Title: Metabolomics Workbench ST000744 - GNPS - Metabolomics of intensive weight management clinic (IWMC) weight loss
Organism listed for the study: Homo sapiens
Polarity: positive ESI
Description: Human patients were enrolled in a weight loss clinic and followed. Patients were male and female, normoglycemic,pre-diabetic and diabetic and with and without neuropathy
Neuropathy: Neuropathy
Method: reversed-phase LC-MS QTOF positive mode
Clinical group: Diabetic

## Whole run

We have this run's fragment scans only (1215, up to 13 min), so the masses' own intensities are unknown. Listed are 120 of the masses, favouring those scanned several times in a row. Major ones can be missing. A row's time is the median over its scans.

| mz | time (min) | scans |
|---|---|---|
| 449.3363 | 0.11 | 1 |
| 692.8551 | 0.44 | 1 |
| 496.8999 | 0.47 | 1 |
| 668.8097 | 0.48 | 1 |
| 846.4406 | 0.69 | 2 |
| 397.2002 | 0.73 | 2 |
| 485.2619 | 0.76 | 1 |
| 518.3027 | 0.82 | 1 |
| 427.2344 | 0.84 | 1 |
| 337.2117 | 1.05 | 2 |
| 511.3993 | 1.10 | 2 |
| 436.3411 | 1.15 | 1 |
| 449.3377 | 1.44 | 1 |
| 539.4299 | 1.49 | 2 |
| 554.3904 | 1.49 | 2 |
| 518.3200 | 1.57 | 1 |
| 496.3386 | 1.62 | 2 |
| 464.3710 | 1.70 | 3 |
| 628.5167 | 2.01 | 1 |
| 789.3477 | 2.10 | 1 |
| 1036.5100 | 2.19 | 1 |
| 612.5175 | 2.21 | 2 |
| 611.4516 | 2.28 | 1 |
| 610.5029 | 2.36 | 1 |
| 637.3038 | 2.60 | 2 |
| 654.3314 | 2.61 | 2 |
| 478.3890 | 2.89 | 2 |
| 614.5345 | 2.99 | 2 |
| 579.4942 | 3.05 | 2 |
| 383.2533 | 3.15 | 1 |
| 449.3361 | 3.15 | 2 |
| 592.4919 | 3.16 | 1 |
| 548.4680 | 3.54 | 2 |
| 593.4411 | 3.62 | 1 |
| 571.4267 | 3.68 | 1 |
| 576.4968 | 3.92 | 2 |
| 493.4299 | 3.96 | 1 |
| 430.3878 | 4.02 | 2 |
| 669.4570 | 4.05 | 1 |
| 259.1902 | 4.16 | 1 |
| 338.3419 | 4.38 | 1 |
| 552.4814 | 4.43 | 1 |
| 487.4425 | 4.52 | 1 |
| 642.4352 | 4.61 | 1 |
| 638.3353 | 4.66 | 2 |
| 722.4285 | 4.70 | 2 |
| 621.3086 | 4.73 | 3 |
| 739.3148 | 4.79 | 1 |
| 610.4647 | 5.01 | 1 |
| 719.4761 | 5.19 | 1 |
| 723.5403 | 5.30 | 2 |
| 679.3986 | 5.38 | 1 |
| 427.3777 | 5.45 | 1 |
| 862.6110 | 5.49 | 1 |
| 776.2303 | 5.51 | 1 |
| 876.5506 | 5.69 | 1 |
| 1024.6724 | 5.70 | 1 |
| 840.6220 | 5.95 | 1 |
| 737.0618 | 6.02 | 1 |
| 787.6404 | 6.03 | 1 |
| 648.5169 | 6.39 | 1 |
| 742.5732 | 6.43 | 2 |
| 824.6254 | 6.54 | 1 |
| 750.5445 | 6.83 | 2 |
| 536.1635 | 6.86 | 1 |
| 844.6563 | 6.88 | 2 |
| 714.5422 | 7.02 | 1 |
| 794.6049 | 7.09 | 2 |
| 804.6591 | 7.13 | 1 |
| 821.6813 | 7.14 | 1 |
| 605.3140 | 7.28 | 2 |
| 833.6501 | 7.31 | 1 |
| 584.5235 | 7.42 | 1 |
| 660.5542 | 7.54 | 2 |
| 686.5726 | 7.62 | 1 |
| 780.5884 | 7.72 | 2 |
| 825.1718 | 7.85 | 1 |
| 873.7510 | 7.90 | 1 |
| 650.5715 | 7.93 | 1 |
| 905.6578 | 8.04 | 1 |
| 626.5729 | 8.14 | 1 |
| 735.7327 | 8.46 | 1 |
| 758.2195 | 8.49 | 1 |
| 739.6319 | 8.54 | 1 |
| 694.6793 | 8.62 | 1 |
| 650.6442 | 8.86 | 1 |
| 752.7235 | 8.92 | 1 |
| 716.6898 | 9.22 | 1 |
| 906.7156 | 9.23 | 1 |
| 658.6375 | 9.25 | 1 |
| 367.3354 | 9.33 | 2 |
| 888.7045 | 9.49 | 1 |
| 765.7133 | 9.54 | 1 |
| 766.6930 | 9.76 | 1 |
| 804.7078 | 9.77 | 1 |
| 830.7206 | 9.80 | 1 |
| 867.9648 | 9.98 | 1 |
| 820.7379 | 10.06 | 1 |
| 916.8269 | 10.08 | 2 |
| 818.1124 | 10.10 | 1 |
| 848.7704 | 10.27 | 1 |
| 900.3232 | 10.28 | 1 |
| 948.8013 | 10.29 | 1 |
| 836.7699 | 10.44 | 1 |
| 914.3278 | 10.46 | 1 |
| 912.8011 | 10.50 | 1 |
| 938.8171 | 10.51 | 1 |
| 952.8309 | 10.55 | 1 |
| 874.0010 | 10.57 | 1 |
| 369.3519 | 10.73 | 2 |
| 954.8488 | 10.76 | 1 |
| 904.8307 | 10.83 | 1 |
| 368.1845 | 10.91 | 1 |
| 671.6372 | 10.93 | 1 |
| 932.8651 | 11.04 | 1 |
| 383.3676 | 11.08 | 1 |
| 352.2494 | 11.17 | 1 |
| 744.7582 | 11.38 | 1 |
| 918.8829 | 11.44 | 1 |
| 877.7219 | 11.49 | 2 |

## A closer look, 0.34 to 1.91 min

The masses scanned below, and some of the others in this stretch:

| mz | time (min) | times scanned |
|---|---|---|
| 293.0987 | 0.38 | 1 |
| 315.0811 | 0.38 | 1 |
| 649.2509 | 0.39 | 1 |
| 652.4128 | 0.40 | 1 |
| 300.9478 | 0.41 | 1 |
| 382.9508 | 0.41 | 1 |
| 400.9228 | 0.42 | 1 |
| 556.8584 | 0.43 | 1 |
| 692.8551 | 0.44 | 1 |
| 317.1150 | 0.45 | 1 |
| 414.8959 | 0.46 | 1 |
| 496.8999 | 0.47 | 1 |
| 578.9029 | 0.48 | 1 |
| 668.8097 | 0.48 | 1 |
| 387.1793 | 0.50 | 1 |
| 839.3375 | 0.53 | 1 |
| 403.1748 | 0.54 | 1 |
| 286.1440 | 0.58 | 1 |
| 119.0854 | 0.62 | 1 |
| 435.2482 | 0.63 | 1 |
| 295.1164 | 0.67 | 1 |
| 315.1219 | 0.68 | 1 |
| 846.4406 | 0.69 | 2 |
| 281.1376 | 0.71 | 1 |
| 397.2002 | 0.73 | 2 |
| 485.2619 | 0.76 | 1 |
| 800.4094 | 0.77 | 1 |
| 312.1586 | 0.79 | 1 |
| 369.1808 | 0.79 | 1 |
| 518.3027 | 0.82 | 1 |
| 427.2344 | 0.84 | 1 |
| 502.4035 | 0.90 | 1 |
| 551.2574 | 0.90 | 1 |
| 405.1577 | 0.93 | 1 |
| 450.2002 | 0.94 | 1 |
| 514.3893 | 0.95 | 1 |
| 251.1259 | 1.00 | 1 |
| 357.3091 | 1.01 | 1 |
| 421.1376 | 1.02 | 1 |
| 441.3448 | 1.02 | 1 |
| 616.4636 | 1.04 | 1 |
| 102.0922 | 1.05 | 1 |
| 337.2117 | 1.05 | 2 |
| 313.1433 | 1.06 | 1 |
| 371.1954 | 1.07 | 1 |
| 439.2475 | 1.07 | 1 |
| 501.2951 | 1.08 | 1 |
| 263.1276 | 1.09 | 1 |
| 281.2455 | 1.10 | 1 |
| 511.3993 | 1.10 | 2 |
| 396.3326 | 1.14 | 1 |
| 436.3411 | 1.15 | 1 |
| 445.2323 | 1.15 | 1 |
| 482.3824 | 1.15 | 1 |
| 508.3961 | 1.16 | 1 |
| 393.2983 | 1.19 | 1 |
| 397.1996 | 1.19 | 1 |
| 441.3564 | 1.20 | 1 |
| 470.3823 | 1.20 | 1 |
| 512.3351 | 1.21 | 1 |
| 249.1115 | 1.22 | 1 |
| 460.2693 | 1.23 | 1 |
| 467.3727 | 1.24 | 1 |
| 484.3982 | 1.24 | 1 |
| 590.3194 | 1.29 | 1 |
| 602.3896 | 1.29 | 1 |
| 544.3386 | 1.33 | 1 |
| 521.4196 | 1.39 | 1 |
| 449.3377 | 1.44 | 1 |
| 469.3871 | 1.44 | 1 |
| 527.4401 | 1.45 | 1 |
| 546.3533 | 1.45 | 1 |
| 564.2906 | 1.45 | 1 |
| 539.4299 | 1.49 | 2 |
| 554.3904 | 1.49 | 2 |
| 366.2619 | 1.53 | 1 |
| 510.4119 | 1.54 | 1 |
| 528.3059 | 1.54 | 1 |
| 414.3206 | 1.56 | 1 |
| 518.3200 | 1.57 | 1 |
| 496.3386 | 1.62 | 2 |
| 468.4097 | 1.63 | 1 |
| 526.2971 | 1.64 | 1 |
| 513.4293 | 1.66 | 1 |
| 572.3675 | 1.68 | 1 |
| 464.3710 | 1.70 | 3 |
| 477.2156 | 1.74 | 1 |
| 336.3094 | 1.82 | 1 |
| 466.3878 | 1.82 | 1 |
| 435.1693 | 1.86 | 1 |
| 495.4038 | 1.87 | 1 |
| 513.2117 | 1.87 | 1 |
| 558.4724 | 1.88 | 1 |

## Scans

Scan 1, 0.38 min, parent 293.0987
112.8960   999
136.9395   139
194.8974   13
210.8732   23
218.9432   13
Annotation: Reads as inorganic or metal-containing ion. Confidence 0.80.

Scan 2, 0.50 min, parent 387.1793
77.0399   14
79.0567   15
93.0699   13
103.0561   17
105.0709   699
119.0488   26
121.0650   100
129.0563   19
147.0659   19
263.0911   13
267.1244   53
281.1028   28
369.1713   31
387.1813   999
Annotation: Likely formula C22H26O6 ([M+H]+, ion C22H27O6+). Confidence 0.90.
Possible structures for C22H26O6 [M+H]+ (probability):
  Cc1ccc(C2OC3COC(c4ccc(C)cc4)OC3C(C(O)CO)O2)cc1 51%
  Cc1ccc(C2OCC(C3OC(c4ccc(C)cc4)OC3C(O)CO)O2)cc1 5%
  Cc1ccc(C2OCC(C(O)C(O)C3COC(c4ccc(C)cc4)O3)O2)cc1 4%
  not listed 40%
Annotated peaks:
  387.1813 precursor
  369.1713 C22H25O5+ (loss of H2O)
  267.1244 C14H19O5+
  121.0650 C8H9O+
  105.0709 C8H9+

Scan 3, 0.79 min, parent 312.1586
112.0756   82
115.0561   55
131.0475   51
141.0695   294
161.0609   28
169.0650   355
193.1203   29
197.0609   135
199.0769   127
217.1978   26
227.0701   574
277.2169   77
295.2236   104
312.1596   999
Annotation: Likely Piperettine, O=C(C=CC=CC=Cc1ccc2c(c1)OCO2)N1CCCCC1 (C19H21NO3, [M+H]+). Confidence 0.71. Likely class: Benzodioxoles.
Possible structures for C19H21NO3 [M+H]+ (probability):
  Piperettine, O=C(C=CC=CC=Cc1ccc2c(c1)OCO2)N1CCCCC1 71%
  not listed 29%
Annotated peaks:
  312.1596 precursor
  227.0701 C14H11O3+ (loss of C5H11N)
  197.0609 C13H9O2+
  169.0650 C12H9O+
  141.0695 C11H9+
  112.0756 C6H10NO+

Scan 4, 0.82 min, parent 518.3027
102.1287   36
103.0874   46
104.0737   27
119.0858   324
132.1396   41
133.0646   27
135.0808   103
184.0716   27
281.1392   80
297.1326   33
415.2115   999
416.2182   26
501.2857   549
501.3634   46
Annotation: Low-mass fragments fit 135.0808 C9H11O+, 119.0858 C9H11+.

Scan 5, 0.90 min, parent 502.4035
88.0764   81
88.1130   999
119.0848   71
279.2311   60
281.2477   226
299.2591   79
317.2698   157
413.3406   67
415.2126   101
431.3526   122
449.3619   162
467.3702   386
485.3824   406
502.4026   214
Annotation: Low-mass fragments fit 119.0848 C9H11+, 88.1130 C5H14N+, 88.0764 C4H10NO+.

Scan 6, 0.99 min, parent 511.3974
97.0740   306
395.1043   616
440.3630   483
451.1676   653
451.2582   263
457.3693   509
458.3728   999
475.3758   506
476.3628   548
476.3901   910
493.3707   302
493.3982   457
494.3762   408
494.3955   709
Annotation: Precursor loses 2 H2O to 475.3758.

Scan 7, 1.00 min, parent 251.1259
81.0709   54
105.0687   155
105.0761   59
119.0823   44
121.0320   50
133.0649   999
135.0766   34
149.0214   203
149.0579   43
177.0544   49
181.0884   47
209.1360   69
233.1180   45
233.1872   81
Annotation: Best ion formula, uncertain: C14H19O4+. This spectrum alone may not be enough to confirm it. Confidence 0.75.
Possible structures for C14H18O4 [M+H]+ (probability):
  delta-CEHC, Cc1cc(O)cc2c1OC(C)(CCC(=O)O)CC2 12%
  Ketidocillinone A, CC(=CCC(=O)O)CCc1cc(O)c(C)cc1O 3%
  not listed 85%
Annotated peaks:
  233.1180 C14H17O3+ (loss of H2O)
  177.0544 C10H9O3+ (loss of C4H10O)
  133.0649 C9H9O+
  105.0687 C8H9+
  81.0709 C6H9+

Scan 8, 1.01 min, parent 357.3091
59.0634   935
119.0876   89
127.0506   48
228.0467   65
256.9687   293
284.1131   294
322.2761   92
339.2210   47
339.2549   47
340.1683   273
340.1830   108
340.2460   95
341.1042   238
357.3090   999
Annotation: Best ion formula, uncertain: C20H41N2O3+. This ion alone may not settle the call.

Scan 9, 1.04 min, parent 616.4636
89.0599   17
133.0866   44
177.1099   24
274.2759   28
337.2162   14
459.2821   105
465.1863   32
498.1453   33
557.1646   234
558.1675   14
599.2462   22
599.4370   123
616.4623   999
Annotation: Likely formula C30H62O11 ([M+NH4]+, ion C30H66NO11+).

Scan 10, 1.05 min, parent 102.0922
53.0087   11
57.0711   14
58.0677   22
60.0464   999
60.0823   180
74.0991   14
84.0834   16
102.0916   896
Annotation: Best ion formula, uncertain: C5H12NO+.

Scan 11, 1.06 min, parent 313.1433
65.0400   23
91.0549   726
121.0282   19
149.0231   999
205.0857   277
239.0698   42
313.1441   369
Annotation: The ion is C19H21O4+. Confidence 1.00. Likely class: Benzene and substituted derivatives.
Annotated peaks:
  313.1441 precursor
  239.0698 C15H11O3+ (loss of C4H10O)
  205.0857 C12H13O3+
  149.0231 C8H5O3+
  91.0549 C7H7+

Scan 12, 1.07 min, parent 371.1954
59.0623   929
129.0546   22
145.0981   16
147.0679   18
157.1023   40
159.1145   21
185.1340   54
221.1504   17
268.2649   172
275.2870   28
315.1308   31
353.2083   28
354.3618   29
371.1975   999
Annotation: The ion is C21H27N2O4+. This ion alone may not settle the call.

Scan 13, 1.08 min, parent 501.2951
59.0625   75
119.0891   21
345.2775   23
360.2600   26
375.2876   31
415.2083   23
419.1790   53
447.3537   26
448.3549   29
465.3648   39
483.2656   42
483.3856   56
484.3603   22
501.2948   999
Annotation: Not annotated.

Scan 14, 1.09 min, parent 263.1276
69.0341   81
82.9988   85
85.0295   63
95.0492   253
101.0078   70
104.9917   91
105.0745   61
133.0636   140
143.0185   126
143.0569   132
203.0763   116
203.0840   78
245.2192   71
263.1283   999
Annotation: Best ion formula, uncertain: C15H19O4+. This spectrum alone may not be enough to confirm it.

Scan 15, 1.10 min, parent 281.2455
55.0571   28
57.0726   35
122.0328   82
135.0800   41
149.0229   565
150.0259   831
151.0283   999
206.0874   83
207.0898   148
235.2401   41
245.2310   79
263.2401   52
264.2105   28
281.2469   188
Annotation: Best ion formula, uncertain: C18H33O2+. This ion alone may not settle the call. Some main peaks are unassigned, so the spectrum may be mixed.

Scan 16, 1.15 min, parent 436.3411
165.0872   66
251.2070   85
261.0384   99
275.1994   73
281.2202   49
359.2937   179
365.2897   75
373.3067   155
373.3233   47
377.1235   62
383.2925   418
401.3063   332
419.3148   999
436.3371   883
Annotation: The ion is C26H46NO4+. Confidence 0.97.
Annotated peaks:
  436.3371 precursor
  419.3148 C26H43O4+ (loss of NH3)
  401.3063 C26H41O3+ (loss of H2O + NH3)
  383.2925 C26H39O2+ (loss of 2 H2O + NH3)
  359.2937 C24H39O2+ (loss of C2H7NO2)
  275.1994 C18H27O2+

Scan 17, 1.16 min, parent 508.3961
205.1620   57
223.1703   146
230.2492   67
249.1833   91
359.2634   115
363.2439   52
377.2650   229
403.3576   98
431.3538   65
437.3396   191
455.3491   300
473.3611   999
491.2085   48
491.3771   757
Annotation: Likely formula C30H50O5 ([M+NH4]+, ion C30H54NO5+). Confidence 0.96.
Annotated peaks:
  473.3611 C30H49O4+ (loss of H2O + NH3)
  455.3491 C30H47O3+ (loss of 2 H2O + NH3)
  437.3396 C30H45O2+
  431.3538 C28H47O3+ (loss of C2H7NO2)
  403.3576 C27H47O2+
  249.1833 C16H25O2+
  230.2492 C14H32NO+
  223.1703 C14H23O2+

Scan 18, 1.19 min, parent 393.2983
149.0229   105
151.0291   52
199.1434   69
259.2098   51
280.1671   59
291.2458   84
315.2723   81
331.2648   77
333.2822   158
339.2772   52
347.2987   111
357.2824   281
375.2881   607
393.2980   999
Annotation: Best ion formula, uncertain: C24H41O4+. This scan alone may not settle the call. Confidence 0.55.
Annotated peaks:
  393.2980 precursor
  375.2881 C24H39O3+ (loss of H2O)
  331.2648 C22H35O2+ (loss of C2H6O2)
  149.0229 C8H5O3+

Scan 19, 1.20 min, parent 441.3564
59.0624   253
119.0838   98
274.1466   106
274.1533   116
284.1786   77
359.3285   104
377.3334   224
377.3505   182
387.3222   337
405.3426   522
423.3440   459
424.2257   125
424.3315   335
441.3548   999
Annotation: Precursor loses NH3 to 424.3315, H2O to 423.3440.

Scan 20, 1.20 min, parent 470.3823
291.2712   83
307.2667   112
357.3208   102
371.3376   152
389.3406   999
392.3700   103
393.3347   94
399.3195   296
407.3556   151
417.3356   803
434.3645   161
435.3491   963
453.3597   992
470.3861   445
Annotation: The ion is C27H52NO5+. Confidence 0.94.
Annotated peaks:
  470.3861 precursor
  453.3597 C27H49O5+ (loss of NH3)
  435.3491 C27H47O4+ (loss of H2O + NH3)
  434.3645 C27H48NO3+ (loss of 2 H2O)
  417.3356 C27H45O3+ (loss of 2 H2O + NH3)
  393.3347 C25H45O3+ (loss of C2H7NO2)
  389.3406 C26H45O2+

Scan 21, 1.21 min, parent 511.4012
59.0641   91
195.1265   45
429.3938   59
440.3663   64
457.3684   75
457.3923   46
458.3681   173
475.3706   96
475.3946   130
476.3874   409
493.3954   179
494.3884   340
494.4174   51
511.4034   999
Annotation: Precursor loses 3 H2O to 457.3684.

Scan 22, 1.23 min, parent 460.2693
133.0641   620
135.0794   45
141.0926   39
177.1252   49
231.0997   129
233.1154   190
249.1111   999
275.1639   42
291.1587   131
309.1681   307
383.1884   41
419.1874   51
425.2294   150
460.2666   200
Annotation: Likely formula C26H34O6 ([M+NH4]+, ion C26H38NO6+). Confidence 0.82.
Annotated peaks:
  460.2666 precursor
  425.2294 C26H33O5+ (loss of H2O + NH3)
  309.1681 C17H25O5+
  291.1587 C17H23O4+
  275.1639 C17H23O3+
  249.1111 C14H17O4+
  233.1154 C14H17O3+
  231.0997 C14H15O3+
  135.0794 C9H11O+
  133.0641 C9H9O+

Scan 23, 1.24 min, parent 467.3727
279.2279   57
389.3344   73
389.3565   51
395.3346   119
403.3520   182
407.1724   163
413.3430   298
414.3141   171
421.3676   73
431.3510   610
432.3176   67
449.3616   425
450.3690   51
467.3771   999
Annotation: Precursor loses H2O to 449.3616, 2 H2O to 431.3510, CH2O2 to 421.3676, 3 H2O to 413.3430.

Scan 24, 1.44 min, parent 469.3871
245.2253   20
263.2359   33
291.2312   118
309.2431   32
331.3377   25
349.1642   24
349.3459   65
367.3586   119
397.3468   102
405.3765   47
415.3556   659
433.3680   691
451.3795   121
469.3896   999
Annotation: Likely formula C28H52O5 ([M+H]+, ion C28H53O5+). Confidence 0.87.
Annotated peaks:
  469.3896 precursor
  451.3795 C28H51O4+ (loss of H2O)
  433.3680 C28H49O3+ (loss of 2 H2O)
  415.3556 C28H47O2+ (loss of 3 H2O)
  397.3468 C28H45O+
  367.3586 C24H47O2+
  349.3459 C24H45O+
  309.2431 C19H33O3+
  263.2359 C18H31O+

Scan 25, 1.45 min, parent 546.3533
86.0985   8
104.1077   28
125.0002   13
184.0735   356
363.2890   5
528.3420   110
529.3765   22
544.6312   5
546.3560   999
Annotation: Fragments are those of a lysophosphatidylcholine. Mass fits LPC 20:3, C28H52NO7P, as [M+H]+. The chain is known only by its carbons and double bonds.
Annotated peaks:
  546.3560 precursor
  528.3420 C28H51NO6P+ (loss of H2O)
  184.0735 C5H15NO4P+
  104.1077 C5H14NO+

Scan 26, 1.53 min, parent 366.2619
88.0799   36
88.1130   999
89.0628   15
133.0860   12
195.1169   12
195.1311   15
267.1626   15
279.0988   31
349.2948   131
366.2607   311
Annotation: Best ion formula, uncertain: C21H36NO4+. Confidence 0.85.
Possible structures for C21H35NO4 [M+H]+ (probability):
  CCCCCCCCCCCCNC(Cc1ccc(O)c(O)c1)C(=O)O 7%
  not listed 93%
Annotated peaks:
  366.2607 precursor
  88.1130 C5H14N+

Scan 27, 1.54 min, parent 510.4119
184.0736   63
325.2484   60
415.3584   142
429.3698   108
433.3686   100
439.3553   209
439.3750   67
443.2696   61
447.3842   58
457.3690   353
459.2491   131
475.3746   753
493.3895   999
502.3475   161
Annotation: Candidate ion formulas, none certain: C30H56NO5+, score 0.34. Precursor loses H2O + NH3 to 475.3746.

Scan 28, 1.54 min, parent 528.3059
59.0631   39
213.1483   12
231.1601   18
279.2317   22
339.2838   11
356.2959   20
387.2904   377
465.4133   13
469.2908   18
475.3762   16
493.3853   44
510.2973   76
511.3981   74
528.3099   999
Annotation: lysophosphatidylethanolamine; LPE 22:5; C27H46NO7P; [M+H]+. Double-bond position and branching are not determined.
Annotated peaks:
  528.3099 precursor
  510.2973 C27H45NO6P+ (loss of H2O)
  387.2904 C25H39O3+
  356.2959 C24H38NO+
  279.2317 C18H31O2+
  231.1601 C12H23O4+

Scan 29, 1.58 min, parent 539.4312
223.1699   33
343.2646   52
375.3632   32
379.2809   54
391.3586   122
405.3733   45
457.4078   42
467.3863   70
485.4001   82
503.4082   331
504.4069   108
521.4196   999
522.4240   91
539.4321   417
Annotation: Likely formula C32H58O6 ([M+H]+, ion C32H59O6+). Confidence 0.73.
Possible structures for C32H58O6 [M+H]+ (probability):
  13,20-dioxodotriacontanedioic acid, O=C(O)CCCCCCCCCCCC(=O)CCCCCCC(=O)CCCCCCCCCCCC(=O)O 11%
  not listed 89%
Annotated peaks:
  539.4321 precursor
  521.4196 C32H57O5+ (loss of H2O)
  503.4082 C32H55O4+ (loss of 2 H2O)
  485.4001 C32H53O3+ (loss of 3 H2O)
  467.3863 C32H51O2+
  405.3733 C27H49O2+
  391.3586 C26H47O2+

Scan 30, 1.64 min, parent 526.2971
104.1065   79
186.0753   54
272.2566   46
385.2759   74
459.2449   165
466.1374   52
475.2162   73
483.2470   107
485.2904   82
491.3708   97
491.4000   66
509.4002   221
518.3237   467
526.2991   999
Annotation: Precursor loses C2H8NO4P to 385.2759. Low-mass fragments fit 104.1065 C5H14NO+.

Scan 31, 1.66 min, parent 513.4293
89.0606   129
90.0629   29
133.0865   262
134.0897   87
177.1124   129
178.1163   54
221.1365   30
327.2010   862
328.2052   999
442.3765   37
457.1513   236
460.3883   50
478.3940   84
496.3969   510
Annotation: Low-mass fragments fit 133.0865 C6H13O3+, 89.0606 C4H9O2+.

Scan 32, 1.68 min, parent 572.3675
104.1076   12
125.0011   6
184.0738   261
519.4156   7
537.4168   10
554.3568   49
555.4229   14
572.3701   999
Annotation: LPC 22:4, C30H54NO7P, [M+H]+; lysophosphatidylcholine by its class-specific fragments.
Annotated peaks:
  572.3701 precursor
  554.3568 C30H53NO6P+ (loss of H2O)
  184.0738 C5H15NO4P+
  104.1076 C5H14NO+

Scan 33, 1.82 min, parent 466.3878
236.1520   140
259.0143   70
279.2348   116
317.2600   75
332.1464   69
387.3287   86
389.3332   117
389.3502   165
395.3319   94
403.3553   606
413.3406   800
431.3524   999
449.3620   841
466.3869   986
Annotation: The ion is C28H52NO4+. Confidence 1.00.
Annotated peaks:
  466.3869 precursor
  449.3620 C28H49O4+ (loss of NH3)
  431.3524 C28H47O3+ (loss of H2O + NH3)
  413.3406 C28H45O2+ (loss of 2 H2O + NH3)
  403.3553 C27H47O2+ (loss of CH5NO2)
  395.3319 C28H43O+

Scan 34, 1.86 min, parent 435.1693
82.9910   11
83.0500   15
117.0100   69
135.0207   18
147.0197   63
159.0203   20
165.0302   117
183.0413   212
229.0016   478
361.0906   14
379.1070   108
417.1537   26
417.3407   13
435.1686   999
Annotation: Likely formula C19H32O7P2 ([M+H]+, ion C19H33O7P2+). Confidence 0.94. Likely class: Benzene and substituted derivatives.
Possible structures for C19H32O7P2 [M+H]+ (probability):
  CC(C)(C)c1ccc(OP2OCC(CO)(COP(O)O)CO2)c(C(C)(C)C)c1 (in silico) 20%
  not listed 80%
Annotated peaks:
  435.1686 precursor
  379.1070 C15H25O7P2+ (loss of C4H8)
  229.0016 C5H11O6P2+
  165.0302 C5H10O4P+
  159.0203 C6H8O3P+
  147.0197 C5H8O3P+

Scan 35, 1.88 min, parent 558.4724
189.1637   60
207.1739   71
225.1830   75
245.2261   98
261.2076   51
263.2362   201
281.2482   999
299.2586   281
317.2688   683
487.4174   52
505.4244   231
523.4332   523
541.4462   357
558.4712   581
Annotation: Best ion formula, uncertain: C32H64NO6+. Confidence 0.89.
Annotated peaks:
  558.4712 precursor
  541.4462 C32H61O6+ (loss of NH3)
  523.4332 C32H59O5+ (loss of H2O + NH3)
  505.4244 C32H57O4+ (loss of 2 H2O + NH3)
  487.4174 C32H55O3+
  317.2688 C18H37O4+
  299.2586 C18H35O3+
  281.2482 C18H33O2+
  263.2362 C18H31O+
  245.2261 C18H29+
  207.1739 C14H23O+
  189.1637 C14H21+

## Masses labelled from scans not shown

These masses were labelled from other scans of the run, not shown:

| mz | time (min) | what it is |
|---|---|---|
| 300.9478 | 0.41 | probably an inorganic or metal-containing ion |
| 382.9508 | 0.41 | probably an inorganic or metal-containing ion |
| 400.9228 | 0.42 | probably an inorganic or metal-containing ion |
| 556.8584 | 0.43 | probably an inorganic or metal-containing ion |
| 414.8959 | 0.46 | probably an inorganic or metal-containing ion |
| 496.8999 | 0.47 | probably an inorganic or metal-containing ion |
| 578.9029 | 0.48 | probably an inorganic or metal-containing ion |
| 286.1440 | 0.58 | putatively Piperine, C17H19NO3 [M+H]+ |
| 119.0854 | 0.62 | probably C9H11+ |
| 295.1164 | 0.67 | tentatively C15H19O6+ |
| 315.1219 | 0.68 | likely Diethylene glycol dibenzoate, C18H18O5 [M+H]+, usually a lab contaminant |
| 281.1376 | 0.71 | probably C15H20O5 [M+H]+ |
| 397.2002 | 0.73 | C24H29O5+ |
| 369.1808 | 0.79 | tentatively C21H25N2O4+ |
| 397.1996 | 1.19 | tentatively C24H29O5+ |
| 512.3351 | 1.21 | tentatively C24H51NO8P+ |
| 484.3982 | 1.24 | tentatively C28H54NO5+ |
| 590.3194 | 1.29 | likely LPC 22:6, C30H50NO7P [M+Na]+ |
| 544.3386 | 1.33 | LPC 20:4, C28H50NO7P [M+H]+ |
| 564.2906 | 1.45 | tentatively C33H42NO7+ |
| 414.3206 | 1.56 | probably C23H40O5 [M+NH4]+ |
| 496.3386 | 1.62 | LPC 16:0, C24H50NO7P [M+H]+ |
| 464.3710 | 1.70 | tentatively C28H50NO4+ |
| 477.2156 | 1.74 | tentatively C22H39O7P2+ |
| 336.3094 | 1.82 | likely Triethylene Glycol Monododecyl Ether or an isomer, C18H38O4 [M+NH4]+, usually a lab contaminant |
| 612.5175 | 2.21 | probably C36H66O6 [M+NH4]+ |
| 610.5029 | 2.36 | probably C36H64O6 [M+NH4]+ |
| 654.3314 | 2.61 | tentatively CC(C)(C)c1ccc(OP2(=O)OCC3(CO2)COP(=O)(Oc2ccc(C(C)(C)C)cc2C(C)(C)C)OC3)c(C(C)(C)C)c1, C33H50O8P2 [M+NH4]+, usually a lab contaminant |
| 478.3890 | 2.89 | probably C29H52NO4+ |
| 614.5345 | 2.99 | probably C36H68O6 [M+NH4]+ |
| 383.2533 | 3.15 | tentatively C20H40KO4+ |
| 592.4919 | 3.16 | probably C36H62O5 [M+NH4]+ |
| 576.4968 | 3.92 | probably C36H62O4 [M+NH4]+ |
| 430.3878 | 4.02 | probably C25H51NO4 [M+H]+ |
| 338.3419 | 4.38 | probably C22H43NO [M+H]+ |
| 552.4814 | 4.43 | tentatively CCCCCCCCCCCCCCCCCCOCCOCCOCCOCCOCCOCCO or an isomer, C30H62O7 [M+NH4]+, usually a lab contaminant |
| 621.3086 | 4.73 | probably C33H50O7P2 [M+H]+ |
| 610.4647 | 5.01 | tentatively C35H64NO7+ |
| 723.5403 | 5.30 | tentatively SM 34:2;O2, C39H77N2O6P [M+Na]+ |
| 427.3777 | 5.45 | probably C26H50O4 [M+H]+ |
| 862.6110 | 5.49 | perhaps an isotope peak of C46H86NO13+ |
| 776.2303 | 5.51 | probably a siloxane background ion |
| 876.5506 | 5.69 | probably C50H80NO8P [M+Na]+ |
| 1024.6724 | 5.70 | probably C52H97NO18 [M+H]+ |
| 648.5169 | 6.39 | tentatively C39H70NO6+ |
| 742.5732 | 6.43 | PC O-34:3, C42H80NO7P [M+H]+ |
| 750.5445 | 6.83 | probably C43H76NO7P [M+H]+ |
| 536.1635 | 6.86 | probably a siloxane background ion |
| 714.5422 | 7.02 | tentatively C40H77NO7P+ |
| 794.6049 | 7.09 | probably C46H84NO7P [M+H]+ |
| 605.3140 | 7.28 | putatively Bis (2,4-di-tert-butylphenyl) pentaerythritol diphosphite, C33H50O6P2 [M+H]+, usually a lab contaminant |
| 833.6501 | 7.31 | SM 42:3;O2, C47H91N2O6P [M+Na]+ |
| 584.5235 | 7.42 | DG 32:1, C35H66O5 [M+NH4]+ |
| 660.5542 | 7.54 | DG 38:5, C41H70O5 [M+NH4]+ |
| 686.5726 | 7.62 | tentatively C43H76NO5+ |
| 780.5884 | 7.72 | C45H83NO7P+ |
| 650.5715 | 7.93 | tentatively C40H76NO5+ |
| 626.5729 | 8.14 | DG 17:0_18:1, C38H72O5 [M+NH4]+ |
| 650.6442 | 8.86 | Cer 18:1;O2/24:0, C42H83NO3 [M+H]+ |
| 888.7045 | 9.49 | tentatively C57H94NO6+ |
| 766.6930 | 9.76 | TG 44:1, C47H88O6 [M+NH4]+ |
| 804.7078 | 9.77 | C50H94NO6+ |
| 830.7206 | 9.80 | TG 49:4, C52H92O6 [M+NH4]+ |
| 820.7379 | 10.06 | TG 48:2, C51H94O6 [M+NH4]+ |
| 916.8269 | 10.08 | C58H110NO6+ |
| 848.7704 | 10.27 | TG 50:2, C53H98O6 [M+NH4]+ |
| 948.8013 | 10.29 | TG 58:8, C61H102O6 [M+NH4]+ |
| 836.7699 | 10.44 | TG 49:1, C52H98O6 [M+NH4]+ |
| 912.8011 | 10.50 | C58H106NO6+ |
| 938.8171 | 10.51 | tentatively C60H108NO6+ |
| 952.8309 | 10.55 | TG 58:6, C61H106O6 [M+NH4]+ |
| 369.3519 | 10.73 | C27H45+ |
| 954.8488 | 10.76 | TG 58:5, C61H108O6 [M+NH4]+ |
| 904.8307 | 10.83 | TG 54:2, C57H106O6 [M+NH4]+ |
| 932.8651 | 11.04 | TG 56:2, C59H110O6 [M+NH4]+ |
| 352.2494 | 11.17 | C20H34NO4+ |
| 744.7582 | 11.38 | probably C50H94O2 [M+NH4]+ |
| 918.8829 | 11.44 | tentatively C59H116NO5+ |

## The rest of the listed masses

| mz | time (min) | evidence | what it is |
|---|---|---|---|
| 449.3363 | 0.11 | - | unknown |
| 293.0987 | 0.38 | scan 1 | probably an inorganic or metal-containing ion |
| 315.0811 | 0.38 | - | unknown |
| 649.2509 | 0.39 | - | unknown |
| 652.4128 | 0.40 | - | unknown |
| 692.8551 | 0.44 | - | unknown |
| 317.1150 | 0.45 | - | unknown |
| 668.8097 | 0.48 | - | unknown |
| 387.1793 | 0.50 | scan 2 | probably C22H26O6 [M+H]+ |
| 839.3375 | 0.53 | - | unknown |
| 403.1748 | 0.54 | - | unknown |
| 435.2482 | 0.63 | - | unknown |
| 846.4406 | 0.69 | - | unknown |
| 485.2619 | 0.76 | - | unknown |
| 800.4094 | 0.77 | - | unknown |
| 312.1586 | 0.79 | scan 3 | likely Piperettine, C19H21NO3 [M+H]+ |
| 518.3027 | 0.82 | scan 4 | unknown |
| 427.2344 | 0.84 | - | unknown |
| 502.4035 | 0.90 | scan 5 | unknown |
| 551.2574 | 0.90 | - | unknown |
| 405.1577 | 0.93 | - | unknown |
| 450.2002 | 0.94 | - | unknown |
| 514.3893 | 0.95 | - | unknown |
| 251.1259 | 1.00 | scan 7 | tentatively C14H19O4+ |
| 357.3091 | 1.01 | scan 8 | tentatively C20H41N2O3+ |
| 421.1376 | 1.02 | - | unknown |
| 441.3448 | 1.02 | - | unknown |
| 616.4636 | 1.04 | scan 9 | probably C30H62O11 [M+NH4]+ |
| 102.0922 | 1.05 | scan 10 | tentatively C5H12NO+ |
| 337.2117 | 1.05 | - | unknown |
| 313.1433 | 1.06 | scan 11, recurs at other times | C19H21O4+ (perhaps background, or a peak's tail) |
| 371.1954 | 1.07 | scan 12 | probably C21H27N2O4+ |
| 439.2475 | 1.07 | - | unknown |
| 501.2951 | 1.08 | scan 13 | unknown |
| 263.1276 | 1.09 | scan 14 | tentatively C15H19O4+ |
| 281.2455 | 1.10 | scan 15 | tentatively C18H33O2+ (the spectrum may be mixed) |
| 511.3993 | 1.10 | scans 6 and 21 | unknown |
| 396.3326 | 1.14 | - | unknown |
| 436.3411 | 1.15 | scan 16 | C26H46NO4+ |
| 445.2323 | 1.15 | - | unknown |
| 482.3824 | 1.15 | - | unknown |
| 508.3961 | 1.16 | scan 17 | probably C30H50O5 [M+NH4]+ |
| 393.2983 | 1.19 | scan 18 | tentatively C24H41O4+ |
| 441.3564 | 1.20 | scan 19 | unknown |
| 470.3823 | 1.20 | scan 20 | C27H52NO5+ |
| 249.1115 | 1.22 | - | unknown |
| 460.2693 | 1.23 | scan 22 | probably C26H34O6 [M+NH4]+ |
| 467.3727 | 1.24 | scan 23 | unknown |
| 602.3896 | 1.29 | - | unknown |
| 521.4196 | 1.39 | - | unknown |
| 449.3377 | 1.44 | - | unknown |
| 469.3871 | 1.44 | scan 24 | probably C28H52O5 [M+H]+ |
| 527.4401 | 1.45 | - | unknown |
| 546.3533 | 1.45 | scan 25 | LPC 20:3, C28H52NO7P [M+H]+ |
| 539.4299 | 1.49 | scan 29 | probably C32H58O6 [M+H]+ |
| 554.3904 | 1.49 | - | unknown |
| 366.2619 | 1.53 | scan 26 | tentatively C21H36NO4+ |
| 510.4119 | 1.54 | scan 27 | unknown |
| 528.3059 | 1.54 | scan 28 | LPE 22:5, C27H46NO7P [M+H]+ |
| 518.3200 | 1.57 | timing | probably [M+Na]+ of the molecule that gives 496.3386 (LPC 16:0) |
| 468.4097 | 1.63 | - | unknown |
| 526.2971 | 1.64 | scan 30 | unknown |
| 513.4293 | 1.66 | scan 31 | unknown |
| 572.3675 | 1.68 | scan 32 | LPC 22:4, C30H54NO7P [M+H]+ |
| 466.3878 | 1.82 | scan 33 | C28H52NO4+ |
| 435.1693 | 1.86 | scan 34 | probably C19H32O7P2 [M+H]+ |
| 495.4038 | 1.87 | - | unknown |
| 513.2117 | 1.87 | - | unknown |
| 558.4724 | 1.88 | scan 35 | tentatively C32H64NO6+ |
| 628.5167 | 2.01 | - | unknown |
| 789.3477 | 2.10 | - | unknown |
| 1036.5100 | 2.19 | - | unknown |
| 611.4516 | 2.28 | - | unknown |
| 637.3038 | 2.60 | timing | probably [M+H]+ of the molecule that gives 654.3314 (C33H50O8P2), usually a lab contaminant |
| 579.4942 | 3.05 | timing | probably [M+H-H2O]+ of the molecule that gives 614.5345 (C36H68O6) |
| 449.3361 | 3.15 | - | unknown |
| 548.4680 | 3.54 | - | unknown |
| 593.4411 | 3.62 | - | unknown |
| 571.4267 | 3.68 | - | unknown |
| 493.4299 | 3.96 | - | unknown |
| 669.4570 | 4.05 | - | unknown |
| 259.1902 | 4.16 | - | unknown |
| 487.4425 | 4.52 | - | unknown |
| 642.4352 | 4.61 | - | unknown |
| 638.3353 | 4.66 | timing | probably [M+NH4]+ of the molecule that gives 621.3086 (C33H50O7P2) |
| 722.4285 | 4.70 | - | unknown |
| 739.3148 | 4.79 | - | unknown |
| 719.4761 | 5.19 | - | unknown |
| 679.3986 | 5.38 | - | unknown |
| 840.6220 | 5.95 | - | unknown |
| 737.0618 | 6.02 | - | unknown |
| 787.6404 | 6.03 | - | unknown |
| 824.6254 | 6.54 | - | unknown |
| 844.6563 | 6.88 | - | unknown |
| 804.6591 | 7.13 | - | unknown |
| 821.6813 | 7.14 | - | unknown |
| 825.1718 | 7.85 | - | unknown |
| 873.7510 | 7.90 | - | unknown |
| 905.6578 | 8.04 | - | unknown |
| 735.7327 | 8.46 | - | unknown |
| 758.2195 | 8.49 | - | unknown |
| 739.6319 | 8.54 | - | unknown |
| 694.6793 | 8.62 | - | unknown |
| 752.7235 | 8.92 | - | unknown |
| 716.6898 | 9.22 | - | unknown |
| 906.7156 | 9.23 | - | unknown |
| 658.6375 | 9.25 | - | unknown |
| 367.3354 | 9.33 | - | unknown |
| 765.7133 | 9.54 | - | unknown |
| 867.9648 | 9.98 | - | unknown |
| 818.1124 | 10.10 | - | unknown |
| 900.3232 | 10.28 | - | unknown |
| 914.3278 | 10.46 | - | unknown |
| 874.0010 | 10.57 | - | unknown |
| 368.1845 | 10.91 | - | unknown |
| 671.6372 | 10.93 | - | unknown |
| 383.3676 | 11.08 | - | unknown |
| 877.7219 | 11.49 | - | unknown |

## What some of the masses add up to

- At 1.62 min, 2 masses probably come from one molecule, LPC 16:0 (C24H50NO7P): 496.3386 [M+H]+ and 518.3200 [M+Na]+.
- At 2.61 min, 2 masses probably come from one molecule, tentatively CC(C)(C)c1ccc(OP2(=O)OCC3(CO2)COP(=O)(Oc2ccc(C(C)(C)C)cc2C(C)(C)C)OC3)c(C(C)(C)C)c1 (C33H50O8P2), usually a lab contaminant: 654.3314 [M+NH4]+ and 637.3038 [M+H]+.
- At 2.99 min, 2 masses probably come from one molecule, C36H68O6: 614.5345 [M+NH4]+ and 579.4942 [M+H-H2O]+.
- At 4.73 min, 2 masses probably come from one molecule, C33H50O7P2: 621.3086 [M+H]+ and 638.3353 [M+NH4]+.